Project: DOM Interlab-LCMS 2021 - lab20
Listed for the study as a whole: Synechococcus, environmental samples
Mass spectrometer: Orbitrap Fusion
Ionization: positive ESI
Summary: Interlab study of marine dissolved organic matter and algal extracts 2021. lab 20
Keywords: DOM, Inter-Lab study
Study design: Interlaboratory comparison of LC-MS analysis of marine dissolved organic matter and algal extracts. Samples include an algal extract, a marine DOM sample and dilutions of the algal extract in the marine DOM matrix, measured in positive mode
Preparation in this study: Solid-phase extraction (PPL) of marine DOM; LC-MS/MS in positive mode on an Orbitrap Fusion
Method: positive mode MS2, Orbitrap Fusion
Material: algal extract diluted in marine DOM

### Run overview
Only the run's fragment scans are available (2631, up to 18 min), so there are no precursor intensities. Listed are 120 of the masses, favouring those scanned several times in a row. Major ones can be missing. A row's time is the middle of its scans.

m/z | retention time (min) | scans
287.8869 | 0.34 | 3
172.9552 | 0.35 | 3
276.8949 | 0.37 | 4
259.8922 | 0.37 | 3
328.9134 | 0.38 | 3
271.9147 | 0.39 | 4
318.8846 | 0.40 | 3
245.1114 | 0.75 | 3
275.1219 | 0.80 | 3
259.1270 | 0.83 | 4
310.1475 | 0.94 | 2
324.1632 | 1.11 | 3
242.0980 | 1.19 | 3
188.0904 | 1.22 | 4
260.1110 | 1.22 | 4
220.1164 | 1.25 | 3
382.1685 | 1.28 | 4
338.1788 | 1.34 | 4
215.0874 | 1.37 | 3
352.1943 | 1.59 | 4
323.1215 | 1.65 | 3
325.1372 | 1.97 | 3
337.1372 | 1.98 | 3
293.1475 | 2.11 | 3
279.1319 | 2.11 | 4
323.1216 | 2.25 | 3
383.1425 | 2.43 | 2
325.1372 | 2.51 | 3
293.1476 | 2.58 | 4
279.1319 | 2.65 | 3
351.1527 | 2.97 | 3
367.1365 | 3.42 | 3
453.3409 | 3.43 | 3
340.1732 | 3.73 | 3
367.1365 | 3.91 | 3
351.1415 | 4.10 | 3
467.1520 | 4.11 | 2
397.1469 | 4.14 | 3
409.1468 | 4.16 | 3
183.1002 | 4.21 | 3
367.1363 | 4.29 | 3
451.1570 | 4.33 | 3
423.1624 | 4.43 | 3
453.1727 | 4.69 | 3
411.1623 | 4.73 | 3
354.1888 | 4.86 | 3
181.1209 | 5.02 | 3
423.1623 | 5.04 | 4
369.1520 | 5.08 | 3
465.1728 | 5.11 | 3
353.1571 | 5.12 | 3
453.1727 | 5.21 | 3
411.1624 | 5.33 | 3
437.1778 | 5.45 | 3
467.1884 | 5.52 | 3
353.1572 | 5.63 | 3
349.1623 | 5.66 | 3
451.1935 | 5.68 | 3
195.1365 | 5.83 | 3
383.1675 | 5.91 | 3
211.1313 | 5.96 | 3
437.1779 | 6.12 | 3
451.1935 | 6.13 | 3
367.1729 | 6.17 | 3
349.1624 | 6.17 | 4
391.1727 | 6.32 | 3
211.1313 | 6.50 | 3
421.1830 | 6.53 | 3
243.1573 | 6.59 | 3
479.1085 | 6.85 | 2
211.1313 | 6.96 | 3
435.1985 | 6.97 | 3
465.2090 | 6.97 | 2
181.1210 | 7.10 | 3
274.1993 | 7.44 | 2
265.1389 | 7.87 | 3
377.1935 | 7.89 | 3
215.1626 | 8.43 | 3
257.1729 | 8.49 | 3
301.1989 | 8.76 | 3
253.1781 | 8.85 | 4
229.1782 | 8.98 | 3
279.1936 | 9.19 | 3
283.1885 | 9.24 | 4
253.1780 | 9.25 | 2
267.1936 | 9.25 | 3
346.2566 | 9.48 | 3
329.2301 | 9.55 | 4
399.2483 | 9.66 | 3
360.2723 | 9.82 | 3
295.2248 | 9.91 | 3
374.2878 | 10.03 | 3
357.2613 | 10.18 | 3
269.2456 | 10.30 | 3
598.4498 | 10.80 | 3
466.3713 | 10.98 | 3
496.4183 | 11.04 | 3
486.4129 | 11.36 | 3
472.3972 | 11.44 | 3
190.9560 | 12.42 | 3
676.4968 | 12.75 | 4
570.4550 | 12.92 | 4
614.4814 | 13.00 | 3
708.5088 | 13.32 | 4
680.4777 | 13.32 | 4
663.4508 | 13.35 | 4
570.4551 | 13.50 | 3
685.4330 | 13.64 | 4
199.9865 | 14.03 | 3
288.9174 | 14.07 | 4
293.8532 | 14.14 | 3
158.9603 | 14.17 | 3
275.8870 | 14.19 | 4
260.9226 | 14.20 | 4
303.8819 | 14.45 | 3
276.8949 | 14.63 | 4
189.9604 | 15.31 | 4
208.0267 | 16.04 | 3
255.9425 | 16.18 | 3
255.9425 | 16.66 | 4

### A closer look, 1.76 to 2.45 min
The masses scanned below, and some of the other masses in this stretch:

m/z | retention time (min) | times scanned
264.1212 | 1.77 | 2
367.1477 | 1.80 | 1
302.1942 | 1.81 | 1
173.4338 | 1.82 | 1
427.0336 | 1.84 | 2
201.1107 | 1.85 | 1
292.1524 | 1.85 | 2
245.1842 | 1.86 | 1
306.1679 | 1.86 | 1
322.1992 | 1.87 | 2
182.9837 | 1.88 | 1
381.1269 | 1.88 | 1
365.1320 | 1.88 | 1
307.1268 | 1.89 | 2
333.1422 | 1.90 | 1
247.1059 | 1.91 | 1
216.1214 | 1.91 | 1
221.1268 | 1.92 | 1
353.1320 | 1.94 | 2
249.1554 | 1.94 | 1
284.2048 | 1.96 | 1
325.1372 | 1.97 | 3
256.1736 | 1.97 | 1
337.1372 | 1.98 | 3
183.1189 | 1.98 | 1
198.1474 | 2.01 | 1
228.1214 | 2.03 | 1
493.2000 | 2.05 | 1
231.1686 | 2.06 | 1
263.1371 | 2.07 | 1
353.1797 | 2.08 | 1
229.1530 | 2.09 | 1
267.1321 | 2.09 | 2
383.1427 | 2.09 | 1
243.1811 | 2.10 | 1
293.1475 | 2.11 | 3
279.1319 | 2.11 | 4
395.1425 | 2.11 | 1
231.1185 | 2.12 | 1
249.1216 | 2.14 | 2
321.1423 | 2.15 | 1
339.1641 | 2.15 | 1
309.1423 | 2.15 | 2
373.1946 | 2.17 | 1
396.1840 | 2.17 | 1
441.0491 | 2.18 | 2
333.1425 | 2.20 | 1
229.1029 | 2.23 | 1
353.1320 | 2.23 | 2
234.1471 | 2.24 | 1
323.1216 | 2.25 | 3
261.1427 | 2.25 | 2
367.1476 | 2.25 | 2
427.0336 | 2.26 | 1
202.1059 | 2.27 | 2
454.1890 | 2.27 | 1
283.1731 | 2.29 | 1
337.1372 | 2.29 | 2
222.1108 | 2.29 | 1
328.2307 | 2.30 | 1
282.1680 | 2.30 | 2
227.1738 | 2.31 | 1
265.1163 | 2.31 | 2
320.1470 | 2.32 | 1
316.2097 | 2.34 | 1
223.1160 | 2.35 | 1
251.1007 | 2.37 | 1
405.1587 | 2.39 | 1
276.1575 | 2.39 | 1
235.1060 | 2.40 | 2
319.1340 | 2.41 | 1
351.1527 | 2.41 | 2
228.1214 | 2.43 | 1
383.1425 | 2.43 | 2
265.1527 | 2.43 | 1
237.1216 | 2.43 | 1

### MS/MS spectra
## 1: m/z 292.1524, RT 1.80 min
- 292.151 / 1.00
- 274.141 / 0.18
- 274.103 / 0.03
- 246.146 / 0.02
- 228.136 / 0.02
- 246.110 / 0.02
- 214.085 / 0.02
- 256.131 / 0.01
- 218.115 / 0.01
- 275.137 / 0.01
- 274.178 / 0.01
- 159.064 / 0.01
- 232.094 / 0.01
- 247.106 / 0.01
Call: Ion C16H22NO4+, likely [M+H]+ of C16H21NO4; structure open.
Structure candidates for C16H21NO4 [M+H]+, most likely first:
- O=C1C=C2C(O)(CCCN3CCC4=CCC(O)CC423)CO1: 0.10
- none of these: 0.90
Fragment ions:
- m/z 159.064 C7H11O4+
- m/z 214.085 C13H12NO2+
- m/z 218.115 C13H16NO2+
- m/z 228.136 C15H18NO+
- m/z 232.094 C13H14NO3+
- m/z 246.110 C14H16NO3+
- m/z 246.146 C15H20NO2+
- m/z 256.131 C16H18NO2+
- m/z 274.141 C16H20NO3+
- m/z 292.151 C16H22NO4+ precursor

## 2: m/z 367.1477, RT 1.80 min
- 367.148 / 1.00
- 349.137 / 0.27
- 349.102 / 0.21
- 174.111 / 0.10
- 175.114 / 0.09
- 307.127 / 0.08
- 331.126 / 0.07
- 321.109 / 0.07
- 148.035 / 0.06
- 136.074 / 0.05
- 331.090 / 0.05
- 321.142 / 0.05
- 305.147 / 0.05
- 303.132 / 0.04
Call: Ion formula C17H23N2O7+; adduct and structure open.
Fragment ions:
- m/z 136.074 C8H10NO+
- m/z 174.111 C8H16NO3+
- m/z 303.132 C16H19N2O4+
- m/z 305.147 C16H21N2O4+
- m/z 307.127 C15H19N2O5+
- m/z 321.142 C16H21N2O5+
- m/z 331.126 C17H19N2O5+
- m/z 349.137 C17H21N2O6+
- m/z 367.148 C17H23N2O7+ precursor

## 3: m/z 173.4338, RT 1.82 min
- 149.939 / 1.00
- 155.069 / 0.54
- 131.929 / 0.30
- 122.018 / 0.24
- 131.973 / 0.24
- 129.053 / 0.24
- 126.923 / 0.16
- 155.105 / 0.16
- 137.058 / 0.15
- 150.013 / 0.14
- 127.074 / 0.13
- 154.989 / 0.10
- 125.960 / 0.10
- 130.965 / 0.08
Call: Unassigned.

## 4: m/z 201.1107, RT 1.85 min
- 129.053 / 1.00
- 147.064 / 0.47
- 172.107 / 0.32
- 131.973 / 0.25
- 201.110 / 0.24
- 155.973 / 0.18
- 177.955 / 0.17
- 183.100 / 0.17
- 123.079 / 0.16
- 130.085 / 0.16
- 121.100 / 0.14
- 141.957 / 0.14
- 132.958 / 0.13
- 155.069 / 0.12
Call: Ion formula C10H17O4+; adduct and structure open.
Fragment ions:
- m/z 121.100 C9H13+
- m/z 123.079 C8H11O+
- m/z 129.053 C6H9O3+
- m/z 147.064 C6H11O4+
- m/z 155.069 C8H11O3+
- m/z 183.100 C10H15O3+
- m/z 201.110 C10H17O4+ precursor

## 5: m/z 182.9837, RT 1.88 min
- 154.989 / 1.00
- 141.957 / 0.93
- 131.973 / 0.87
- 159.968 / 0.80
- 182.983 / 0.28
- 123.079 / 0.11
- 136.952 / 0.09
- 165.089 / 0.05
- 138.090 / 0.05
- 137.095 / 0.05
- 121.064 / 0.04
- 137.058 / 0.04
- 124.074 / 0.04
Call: Likely inorganic or metal-containing ion.

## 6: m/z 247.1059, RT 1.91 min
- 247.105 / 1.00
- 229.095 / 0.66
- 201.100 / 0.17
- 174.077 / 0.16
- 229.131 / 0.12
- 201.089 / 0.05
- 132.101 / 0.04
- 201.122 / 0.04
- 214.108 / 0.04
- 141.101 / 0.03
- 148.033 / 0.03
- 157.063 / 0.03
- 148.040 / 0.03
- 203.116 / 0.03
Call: Ion C13H15N2O3+, likely [M+H]+ of C13H14N2O3; structure open.
Fragment ions:
- m/z 157.063 C11H9O+
- m/z 174.077 C10H10N2O+•
- m/z 201.100 C12H13N2O+
- m/z 203.116 C12H15N2O+
- m/z 229.095 C13H13N2O2+
- m/z 247.105 C13H15N2O3+ precursor

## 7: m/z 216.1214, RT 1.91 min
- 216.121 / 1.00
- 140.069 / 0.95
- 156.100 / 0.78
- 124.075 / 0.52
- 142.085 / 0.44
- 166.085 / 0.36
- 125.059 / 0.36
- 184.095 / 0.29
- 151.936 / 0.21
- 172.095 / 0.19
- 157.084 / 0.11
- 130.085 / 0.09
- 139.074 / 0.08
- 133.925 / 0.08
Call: Ion C10H18NO4+, likely [M+H]+ of C10H17NO4; structure open.
Fragment ions:
- m/z 124.075 C7H10NO+
- m/z 125.059 C7H9O2+
- m/z 130.085 C6H12NO2+
- m/z 139.074 C8H11O2+
- m/z 140.069 C7H10NO2+
- m/z 142.085 C7H12NO2+
- m/z 156.100 C8H14NO2+
- m/z 157.084 C8H13O3+
- m/z 166.085 C9H12NO2+
- m/z 172.095 C8H14NO3+
- m/z 184.095 C9H14NO3+
- m/z 216.121 C10H18NO4+ precursor

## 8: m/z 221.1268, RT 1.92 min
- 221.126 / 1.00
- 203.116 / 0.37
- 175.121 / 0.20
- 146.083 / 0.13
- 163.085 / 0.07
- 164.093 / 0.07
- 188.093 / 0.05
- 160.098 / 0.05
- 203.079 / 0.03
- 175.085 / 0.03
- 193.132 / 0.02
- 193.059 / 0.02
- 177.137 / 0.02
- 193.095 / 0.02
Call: Ion C12H17N2O2+, likely [M+H]+ of C12H16N2O2; structure open.
Fragment ions:
- m/z 146.083 C9H10N2+•
- m/z 160.098 C10H12N2+•
- m/z 163.085 C9H11N2O+
- m/z 164.093 C9H12N2O+•
- m/z 175.085 C10H11N2O+
- m/z 175.121 C11H15N2+
- m/z 177.137 C11H17N2+
- m/z 188.093 C11H12N2O+•
- m/z 193.095 C10H13N2O2+
- m/z 193.132 C11H17N2O+
- m/z 203.116 C12H15N2O+
- m/z 221.126 C12H17N2O2+ precursor

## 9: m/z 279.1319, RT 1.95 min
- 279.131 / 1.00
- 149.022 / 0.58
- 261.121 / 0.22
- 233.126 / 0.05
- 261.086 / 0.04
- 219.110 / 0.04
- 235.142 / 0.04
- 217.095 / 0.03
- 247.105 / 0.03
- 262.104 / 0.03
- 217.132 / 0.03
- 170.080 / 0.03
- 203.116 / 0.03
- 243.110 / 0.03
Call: Ion formula C14H19N2O4+; adduct and structure open.
Fragment ions:
- m/z 149.022 C8H5O3+
- m/z 170.080 C8H12NO3+
- m/z 203.116 C12H15N2O+
- m/z 217.095 C12H13N2O2+
- m/z 217.132 C13H17N2O+
- m/z 219.110 C12H15N2O2+
- m/z 233.126 C13H17N2O2+
- m/z 235.142 C13H19N2O2+
- m/z 243.110 C14H15N2O2+
- m/z 247.105 C13H15N2O3+
- m/z 261.121 C14H17N2O3+
- m/z 279.131 C14H19N2O4+ precursor

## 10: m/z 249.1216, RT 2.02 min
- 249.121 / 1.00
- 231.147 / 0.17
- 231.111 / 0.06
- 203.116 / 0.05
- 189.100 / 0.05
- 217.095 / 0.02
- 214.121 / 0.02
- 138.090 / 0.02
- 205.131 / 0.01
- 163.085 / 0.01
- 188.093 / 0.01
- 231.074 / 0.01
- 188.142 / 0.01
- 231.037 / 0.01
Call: Ion formula C13H17N2O3+; adduct and structure open.

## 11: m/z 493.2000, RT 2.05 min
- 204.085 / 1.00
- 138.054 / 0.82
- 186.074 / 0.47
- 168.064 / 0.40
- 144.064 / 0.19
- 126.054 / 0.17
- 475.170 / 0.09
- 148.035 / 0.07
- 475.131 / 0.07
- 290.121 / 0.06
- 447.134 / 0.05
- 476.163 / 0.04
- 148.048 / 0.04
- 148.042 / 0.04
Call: Ion C20H33N2O12+, likely [M+H]+ of C20H32N2O12; structure open.
Fragment ions:
- m/z 126.054 C6H8NO2+
- m/z 138.054 C7H8NO2+
- m/z 144.064 C6H10NO3+
- m/z 168.064 C8H10NO3+
- m/z 186.074 C8H12NO4+
- m/z 204.085 C8H14NO5+
- m/z 290.121 C12H20NO7+

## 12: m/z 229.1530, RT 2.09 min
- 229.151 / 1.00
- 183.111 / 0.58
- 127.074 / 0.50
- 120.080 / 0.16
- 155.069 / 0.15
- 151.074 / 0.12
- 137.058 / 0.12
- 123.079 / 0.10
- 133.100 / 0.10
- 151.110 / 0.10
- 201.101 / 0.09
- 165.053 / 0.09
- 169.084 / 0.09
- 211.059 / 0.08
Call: Ion C11H21N2O3+, likely [M+H]+ of C11H20N2O3; structure open. A better scan would help confirm this.
Fragment ions:
- m/z 120.080 C8H10N+
- m/z 123.079 C8H11O+
- m/z 127.074 C7H11O2+
- m/z 133.100 C10H13+
- m/z 137.058 C8H9O2+
- m/z 151.074 C9H11O2+
- m/z 151.110 C10H15O+
- m/z 155.069 C8H11O3+
- m/z 169.084 C9H13O3+
- m/z 183.111 C9H15N2O2+
- m/z 229.151 C11H21N2O3+ precursor

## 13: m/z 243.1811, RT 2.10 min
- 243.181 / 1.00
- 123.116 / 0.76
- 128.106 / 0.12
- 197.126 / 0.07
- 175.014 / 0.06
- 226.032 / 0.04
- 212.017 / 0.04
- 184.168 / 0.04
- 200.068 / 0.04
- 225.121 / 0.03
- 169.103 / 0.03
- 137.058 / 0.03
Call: Low-mass fragments fit 128.106 C7H14NO+, 123.116 C9H15+.

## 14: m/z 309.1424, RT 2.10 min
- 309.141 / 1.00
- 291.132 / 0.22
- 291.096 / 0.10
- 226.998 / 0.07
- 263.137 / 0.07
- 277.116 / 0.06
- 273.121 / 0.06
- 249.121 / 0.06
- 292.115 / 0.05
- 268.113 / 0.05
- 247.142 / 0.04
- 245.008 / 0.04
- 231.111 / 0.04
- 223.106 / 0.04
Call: Ion formula C15H21N2O5+; adduct and structure open.
Fragment ions:
- m/z 223.106 C11H15N2O3+
- m/z 231.111 C13H15N2O2+
- m/z 247.142 C14H19N2O2+
- m/z 249.121 C13H17N2O3+
- m/z 263.137 C14H19N2O3+
- m/z 273.121 C15H17N2O3+
- m/z 277.116 C14H17N2O4+
- m/z 291.132 C15H19N2O4+
- m/z 292.115 C15H18NO5+
- m/z 309.141 C15H21N2O5+ precursor

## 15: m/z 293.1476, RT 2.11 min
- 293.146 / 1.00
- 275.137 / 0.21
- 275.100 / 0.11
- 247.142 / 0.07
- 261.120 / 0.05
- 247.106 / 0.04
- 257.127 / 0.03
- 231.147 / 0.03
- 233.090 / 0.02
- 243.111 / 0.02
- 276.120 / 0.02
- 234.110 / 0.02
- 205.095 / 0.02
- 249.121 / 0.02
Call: Ion formula C15H21N2O4+; adduct and structure open.
Fragment ions:
- m/z 205.095 C11H13N2O2+
- m/z 231.147 C14H19N2O+
- m/z 233.090 C12H13N2O3+
- m/z 234.110 C13H16NO3+
- m/z 243.111 C14H15N2O2+
- m/z 247.106 C13H15N2O3+
- m/z 247.142 C14H19N2O2+
- m/z 249.121 C13H17N2O3+
- m/z 257.127 C15H17N2O2+
- m/z 261.120 C14H17N2O3+
- m/z 275.137 C15H19N2O3+
- m/z 293.146 C15H21N2O4+ precursor

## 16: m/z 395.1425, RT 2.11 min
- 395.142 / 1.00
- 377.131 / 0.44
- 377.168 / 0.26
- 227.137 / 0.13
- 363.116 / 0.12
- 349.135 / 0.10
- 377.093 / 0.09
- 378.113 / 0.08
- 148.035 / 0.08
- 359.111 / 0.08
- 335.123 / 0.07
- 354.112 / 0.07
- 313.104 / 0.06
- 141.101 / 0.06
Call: Ion formula probably C18H23N2O8+.
Fragment ions:
- m/z 141.101 C7H13N2O+
- m/z 227.137 C11H19N2O3+
- m/z 349.135 C17H21N2O6+
- m/z 363.116 C17H19N2O7+
- m/z 377.131 C18H21N2O7+
- m/z 395.142 C18H23N2O8+ precursor

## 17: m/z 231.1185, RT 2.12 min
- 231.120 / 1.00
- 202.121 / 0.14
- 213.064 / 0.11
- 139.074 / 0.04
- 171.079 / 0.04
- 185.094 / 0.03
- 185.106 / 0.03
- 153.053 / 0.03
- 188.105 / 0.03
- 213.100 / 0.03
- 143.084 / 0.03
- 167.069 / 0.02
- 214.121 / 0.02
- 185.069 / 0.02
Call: Low-mass fragments fit 143.084 C11H11+.

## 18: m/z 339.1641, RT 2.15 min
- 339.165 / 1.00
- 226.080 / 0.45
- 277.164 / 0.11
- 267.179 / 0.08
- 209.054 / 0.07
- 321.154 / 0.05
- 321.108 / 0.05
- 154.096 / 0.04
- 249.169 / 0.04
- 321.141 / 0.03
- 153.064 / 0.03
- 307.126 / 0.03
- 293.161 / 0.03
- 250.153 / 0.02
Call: Ion formula probably C15H23N4O5+. A better scan would help confirm this.
Fragment ions:
- m/z 153.064 C7H9N2O2+
- m/z 154.096 C7H12N3O+
- m/z 209.054 C9H9N2O4+
- m/z 226.080 C9H12N3O4+
- m/z 249.169 C13H21N4O+
- m/z 250.153 C13H20N3O2+
- m/z 267.179 C13H23N4O2+
- m/z 277.164 C14H21N4O2+
- m/z 321.154 C15H21N4O4+
- m/z 339.165 C15H23N4O5+ precursor

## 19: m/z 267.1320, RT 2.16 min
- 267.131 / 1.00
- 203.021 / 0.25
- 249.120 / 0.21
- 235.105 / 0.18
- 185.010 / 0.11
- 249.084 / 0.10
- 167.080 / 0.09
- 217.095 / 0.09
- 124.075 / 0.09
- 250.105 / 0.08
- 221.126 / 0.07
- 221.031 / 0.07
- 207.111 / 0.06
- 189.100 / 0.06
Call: Ion C13H19N2O4+, likely [M+H]+ of C13H18N2O4; structure open.
Fragment ions:
- m/z 124.075 C7H10NO+
- m/z 167.080 C8H11N2O2+
- m/z 189.100 C11H13N2O+
- m/z 207.111 C11H15N2O2+
- m/z 217.095 C12H13N2O2+
- m/z 221.126 C12H17N2O2+
- m/z 235.105 C12H15N2O3+
- m/z 249.120 C13H17N2O3+
- m/z 250.105 C13H16NO4+
- m/z 267.131 C13H19N2O4+ precursor

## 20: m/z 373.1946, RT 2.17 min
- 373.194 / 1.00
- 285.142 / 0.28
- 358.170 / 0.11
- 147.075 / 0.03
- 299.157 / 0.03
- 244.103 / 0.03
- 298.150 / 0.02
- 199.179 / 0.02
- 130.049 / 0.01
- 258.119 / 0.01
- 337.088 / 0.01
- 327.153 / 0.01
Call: Ion formula probably C17H29N2O7+.
Fragment ions:
- m/z 130.049 C5H8NO3+
- m/z 147.075 C5H11N2O3+
- m/z 199.179 C11H23N2O+
- m/z 285.142 C13H21N2O5+
- m/z 299.157 C14H23N2O5+
- m/z 327.153 C15H23N2O6+
- m/z 358.170 C16H26N2O7+•
- m/z 373.194 C17H29N2O7+ precursor

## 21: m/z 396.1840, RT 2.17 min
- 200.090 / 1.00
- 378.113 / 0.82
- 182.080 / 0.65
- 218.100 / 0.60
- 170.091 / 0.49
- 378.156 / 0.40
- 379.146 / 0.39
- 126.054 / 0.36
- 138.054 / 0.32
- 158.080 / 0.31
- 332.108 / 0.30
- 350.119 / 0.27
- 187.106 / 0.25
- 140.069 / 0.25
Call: Ion C16H30NO10+, likely [M+H]+ of C16H29NO10; structure open.
Fragment ions:
- m/z 126.054 C6H8NO2+
- m/z 138.054 C7H8NO2+
- m/z 140.069 C7H10NO2+
- m/z 158.080 C7H12NO3+
- m/z 182.080 C9H12NO3+
- m/z 200.090 C9H14NO4+
- m/z 218.100 C9H16NO5+
- m/z 332.108 C14H20O9+•
- m/z 350.119 C14H22O10+•

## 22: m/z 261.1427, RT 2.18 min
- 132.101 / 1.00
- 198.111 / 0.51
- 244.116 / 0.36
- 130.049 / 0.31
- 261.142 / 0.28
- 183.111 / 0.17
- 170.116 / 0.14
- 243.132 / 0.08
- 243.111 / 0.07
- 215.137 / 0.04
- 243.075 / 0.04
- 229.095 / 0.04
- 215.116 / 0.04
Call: Tentatively gamma-Glutamylleucine, CC(C)CC(NC(=O)CCC(N)C(=O)O)C(=O)O or a related isomer (C11H20N2O5, [M+H]+).
Fragment ions:
- m/z 130.049 C5H8NO3+
- m/z 132.101 C6H14NO2+
- m/z 170.116 C9H16NO2+
- m/z 183.111 C9H15N2O2+
- m/z 198.111 C10H16NO3+
- m/z 215.137 C10H19N2O3+
- m/z 243.132 C11H19N2O4+
- m/z 244.116 C11H18NO5+
- m/z 261.142 C11H21N2O5+ precursor

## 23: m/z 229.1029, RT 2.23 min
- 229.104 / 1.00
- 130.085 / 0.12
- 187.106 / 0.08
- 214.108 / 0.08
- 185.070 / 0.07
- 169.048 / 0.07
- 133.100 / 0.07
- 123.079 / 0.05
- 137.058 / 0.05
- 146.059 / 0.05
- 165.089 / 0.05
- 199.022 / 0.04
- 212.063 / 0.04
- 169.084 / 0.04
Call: Ion formula probably C9H18NaO5+. This spectrum alone may not be enough to confirm it.

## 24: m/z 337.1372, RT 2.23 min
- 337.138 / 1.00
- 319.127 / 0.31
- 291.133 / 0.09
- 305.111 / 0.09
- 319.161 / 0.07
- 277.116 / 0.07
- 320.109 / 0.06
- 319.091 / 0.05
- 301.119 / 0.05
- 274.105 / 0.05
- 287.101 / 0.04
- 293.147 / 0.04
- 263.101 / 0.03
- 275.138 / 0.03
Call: Ion formula probably C16H21N2O6+.
Fragment ions:
- m/z 263.101 C13H15N2O4+
- m/z 274.105 C15H16NO4+
- m/z 277.116 C14H17N2O4+
- m/z 287.101 C15H15N2O4+
- m/z 293.147 C15H21N2O4+
- m/z 305.111 C15H17N2O5+
- m/z 319.127 C16H19N2O5+
- m/z 337.138 C16H21N2O6+ precursor

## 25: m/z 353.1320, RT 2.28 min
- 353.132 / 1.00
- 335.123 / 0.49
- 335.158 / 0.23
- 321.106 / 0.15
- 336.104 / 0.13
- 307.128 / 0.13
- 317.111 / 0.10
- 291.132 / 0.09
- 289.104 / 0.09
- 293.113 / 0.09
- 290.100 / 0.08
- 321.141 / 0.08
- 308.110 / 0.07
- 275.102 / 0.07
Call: Ion formula probably C16H21N2O7+. A better scan would help confirm this.

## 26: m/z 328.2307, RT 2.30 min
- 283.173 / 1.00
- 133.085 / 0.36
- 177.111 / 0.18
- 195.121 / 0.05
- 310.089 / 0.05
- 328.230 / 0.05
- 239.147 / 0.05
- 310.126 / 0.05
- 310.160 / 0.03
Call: Ion C14H34NO7+, likely [M+NH4]+ of C14H30O7; structure open.
Structure candidates for C14H30O7 [M+NH4]+, most likely first:
- CCOCCOCCOCCOCCOCCOCCO: 0.47
- none of these: 0.53
Fragment ions:
- m/z 133.085 C6H13O3+
- m/z 177.111 C8H17O4+
- m/z 195.121 C8H19O5+
- m/z 239.147 C10H23O6+
- m/z 283.173 C12H27O7+
- m/z 328.230 C14H34NO7+ precursor

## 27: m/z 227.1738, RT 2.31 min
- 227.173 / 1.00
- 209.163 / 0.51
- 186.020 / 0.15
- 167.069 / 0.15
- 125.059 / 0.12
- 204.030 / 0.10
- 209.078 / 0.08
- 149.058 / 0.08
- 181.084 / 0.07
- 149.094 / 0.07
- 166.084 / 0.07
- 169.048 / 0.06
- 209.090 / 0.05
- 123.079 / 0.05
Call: Ion formula C12H23N2O2+; adduct and structure open.

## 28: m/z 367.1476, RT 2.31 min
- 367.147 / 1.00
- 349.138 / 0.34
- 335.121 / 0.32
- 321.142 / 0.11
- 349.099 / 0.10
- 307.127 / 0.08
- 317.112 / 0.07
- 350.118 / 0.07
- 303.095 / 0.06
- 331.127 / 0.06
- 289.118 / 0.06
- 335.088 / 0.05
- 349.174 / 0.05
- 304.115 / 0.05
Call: Ion formula probably C17H23N2O7+. A better scan would help confirm this.
Fragment ions:
- m/z 303.095 C15H15N2O5+
- m/z 304.115 C16H18NO5+
- m/z 307.127 C15H19N2O5+
- m/z 317.112 C16H17N2O5+
- m/z 321.142 C16H21N2O5+
- m/z 331.127 C17H19N2O5+
- m/z 335.121 C16H19N2O6+
- m/z 367.147 C17H23N2O7+ precursor

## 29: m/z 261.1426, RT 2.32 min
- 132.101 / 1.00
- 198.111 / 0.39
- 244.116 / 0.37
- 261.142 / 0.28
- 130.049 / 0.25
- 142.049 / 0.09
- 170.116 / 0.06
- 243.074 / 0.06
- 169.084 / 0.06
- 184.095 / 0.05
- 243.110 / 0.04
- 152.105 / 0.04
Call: Tentatively gamma-Glutamylleucine, CC(C)CC(NC(=O)CCC(N)C(=O)O)C(=O)O or a related isomer (C11H20N2O5, [M+H]+).
Fragment ions:
- m/z 130.049 C5H8NO3+
- m/z 132.101 C6H14NO2+
- m/z 142.049 C6H8NO3+
- m/z 169.084 C9H13O3+
- m/z 170.116 C9H16NO2+
- m/z 184.095 C9H14NO3+
- m/z 198.111 C10H16NO3+
- m/z 244.116 C11H18NO5+
- m/z 261.142 C11H21N2O5+ precursor

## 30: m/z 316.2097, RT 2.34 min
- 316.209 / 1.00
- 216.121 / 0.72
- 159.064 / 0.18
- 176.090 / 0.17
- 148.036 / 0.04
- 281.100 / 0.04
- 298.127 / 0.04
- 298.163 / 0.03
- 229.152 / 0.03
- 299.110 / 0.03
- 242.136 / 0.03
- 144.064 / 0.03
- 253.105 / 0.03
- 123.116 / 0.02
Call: Ion C16H30NO5+, likely [M+H]+ of C16H29NO5; structure open.
Structure candidates for C16H29NO5 [M+H]+, most likely first:
- COC(=O)CCC(=O)OCCN1C(C)(C)CC(O)CC1(C)C: 0.06
- C=C(CC(=O)OC)OOCCN1C(C)(C)CC(O)CC1(C)C: 0.05
- none of these: 0.89
Fragment ions:
- m/z 159.064 C7H11O4+
- m/z 176.090 C7H14NO4+
- m/z 216.121 C10H18NO4+
- m/z 242.136 C12H20NO4+
- m/z 316.209 C16H30NO5+ precursor

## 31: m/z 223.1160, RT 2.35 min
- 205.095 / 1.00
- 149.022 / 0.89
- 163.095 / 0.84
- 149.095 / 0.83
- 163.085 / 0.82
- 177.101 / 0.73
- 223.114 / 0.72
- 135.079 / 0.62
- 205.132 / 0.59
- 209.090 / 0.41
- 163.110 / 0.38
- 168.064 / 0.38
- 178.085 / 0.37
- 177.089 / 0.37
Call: Mass differences fit C2H4O2 to 163.095.

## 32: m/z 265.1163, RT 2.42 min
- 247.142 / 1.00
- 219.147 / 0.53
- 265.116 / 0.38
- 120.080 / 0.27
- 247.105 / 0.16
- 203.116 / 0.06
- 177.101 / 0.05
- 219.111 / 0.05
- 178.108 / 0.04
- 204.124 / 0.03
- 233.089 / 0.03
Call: Ion formula C13H17N2O4+; adduct and structure open. A better scan would help confirm this.

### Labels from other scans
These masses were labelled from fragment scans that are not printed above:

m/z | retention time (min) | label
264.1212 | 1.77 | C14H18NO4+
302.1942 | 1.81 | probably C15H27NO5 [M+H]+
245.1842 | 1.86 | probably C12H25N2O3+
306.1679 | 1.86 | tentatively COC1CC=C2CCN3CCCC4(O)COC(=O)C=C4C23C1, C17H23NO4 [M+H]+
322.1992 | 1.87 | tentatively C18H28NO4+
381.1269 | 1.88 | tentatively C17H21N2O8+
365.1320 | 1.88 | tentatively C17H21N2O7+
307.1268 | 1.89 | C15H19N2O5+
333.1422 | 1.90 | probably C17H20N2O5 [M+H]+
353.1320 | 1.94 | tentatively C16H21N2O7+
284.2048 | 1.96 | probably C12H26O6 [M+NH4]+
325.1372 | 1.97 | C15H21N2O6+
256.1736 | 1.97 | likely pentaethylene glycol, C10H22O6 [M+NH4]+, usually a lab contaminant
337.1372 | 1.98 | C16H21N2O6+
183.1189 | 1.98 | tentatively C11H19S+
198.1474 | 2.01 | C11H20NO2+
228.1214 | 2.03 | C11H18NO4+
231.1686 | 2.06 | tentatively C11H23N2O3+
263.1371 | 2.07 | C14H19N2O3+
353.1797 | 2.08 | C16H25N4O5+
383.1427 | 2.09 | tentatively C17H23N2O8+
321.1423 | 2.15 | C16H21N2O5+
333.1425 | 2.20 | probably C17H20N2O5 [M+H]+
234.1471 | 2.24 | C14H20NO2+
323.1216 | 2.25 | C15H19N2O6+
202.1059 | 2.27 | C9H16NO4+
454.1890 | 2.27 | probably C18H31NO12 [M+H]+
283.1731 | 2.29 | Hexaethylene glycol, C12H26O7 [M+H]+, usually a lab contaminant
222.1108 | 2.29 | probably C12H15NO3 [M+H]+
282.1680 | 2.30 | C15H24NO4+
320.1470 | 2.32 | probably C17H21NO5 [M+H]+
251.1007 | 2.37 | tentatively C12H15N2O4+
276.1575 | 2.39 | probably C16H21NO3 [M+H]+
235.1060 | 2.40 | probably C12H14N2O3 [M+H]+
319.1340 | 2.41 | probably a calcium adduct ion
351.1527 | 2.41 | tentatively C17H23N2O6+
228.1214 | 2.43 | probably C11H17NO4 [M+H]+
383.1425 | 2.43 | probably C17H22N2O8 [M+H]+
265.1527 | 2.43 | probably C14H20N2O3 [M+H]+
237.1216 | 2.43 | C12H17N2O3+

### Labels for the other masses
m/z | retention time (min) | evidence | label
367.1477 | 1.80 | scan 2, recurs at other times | C17H23N2O7+ (perhaps background, or a peak's tail)
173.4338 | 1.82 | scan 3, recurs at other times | no label (perhaps background, or a peak's tail)
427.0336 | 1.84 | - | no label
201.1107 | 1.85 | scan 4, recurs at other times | C10H17O4+ (perhaps background, or a peak's tail)
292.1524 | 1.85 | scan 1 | probably C16H21NO4 [M+H]+
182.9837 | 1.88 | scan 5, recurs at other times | probably an inorganic or metal-containing ion (perhaps background, or a peak's tail)
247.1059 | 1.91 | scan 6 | probably C13H14N2O3 [M+H]+
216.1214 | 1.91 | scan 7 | probably C10H17NO4 [M+H]+
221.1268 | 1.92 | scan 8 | probably C12H16N2O2 [M+H]+
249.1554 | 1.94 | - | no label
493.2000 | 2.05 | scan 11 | probably C20H32N2O12 [M+H]+
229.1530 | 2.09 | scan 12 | probably C11H20N2O3 [M+H]+
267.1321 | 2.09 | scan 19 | probably C13H18N2O4 [M+H]+
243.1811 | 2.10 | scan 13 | no label
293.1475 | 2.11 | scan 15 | C15H21N2O4+
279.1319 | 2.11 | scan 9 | C14H19N2O4+
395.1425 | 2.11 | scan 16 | tentatively C18H23N2O8+
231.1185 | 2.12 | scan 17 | no label
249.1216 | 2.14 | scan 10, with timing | probably [M+H-H2O]+ of the molecule that gives 267.1321 (C13H18N2O4)
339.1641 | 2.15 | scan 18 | tentatively C15H23N4O5+
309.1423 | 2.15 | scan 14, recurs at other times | C15H21N2O5+ (perhaps background, or a peak's tail)
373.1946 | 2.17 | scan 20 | tentatively C17H29N2O7+
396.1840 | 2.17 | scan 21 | probably C16H29NO10 [M+H]+
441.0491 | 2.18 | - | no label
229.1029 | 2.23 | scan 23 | tentatively C9H18NaO5+
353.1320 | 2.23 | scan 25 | tentatively C16H21N2O7+
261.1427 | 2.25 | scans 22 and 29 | tentatively gamma-Glutamylleucine or an isomer, C11H20N2O5 [M+H]+
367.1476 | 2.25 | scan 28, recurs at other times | tentatively C17H23N2O7+ (perhaps background, or a peak's tail)
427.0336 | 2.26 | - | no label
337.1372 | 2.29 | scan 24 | tentatively C16H21N2O6+
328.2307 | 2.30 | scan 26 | probably C14H30O7 [M+NH4]+
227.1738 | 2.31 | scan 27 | probably C12H23N2O2+
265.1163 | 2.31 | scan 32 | probably C13H17N2O4+
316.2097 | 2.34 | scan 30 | probably C16H29NO5 [M+H]+
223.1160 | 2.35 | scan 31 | no label
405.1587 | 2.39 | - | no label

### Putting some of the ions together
- At 2.09 min, 2 masses probably come from one molecule, C13H18N2O4: 267.1321 [M+H]+ and 249.1216 [M+H-H2O]+.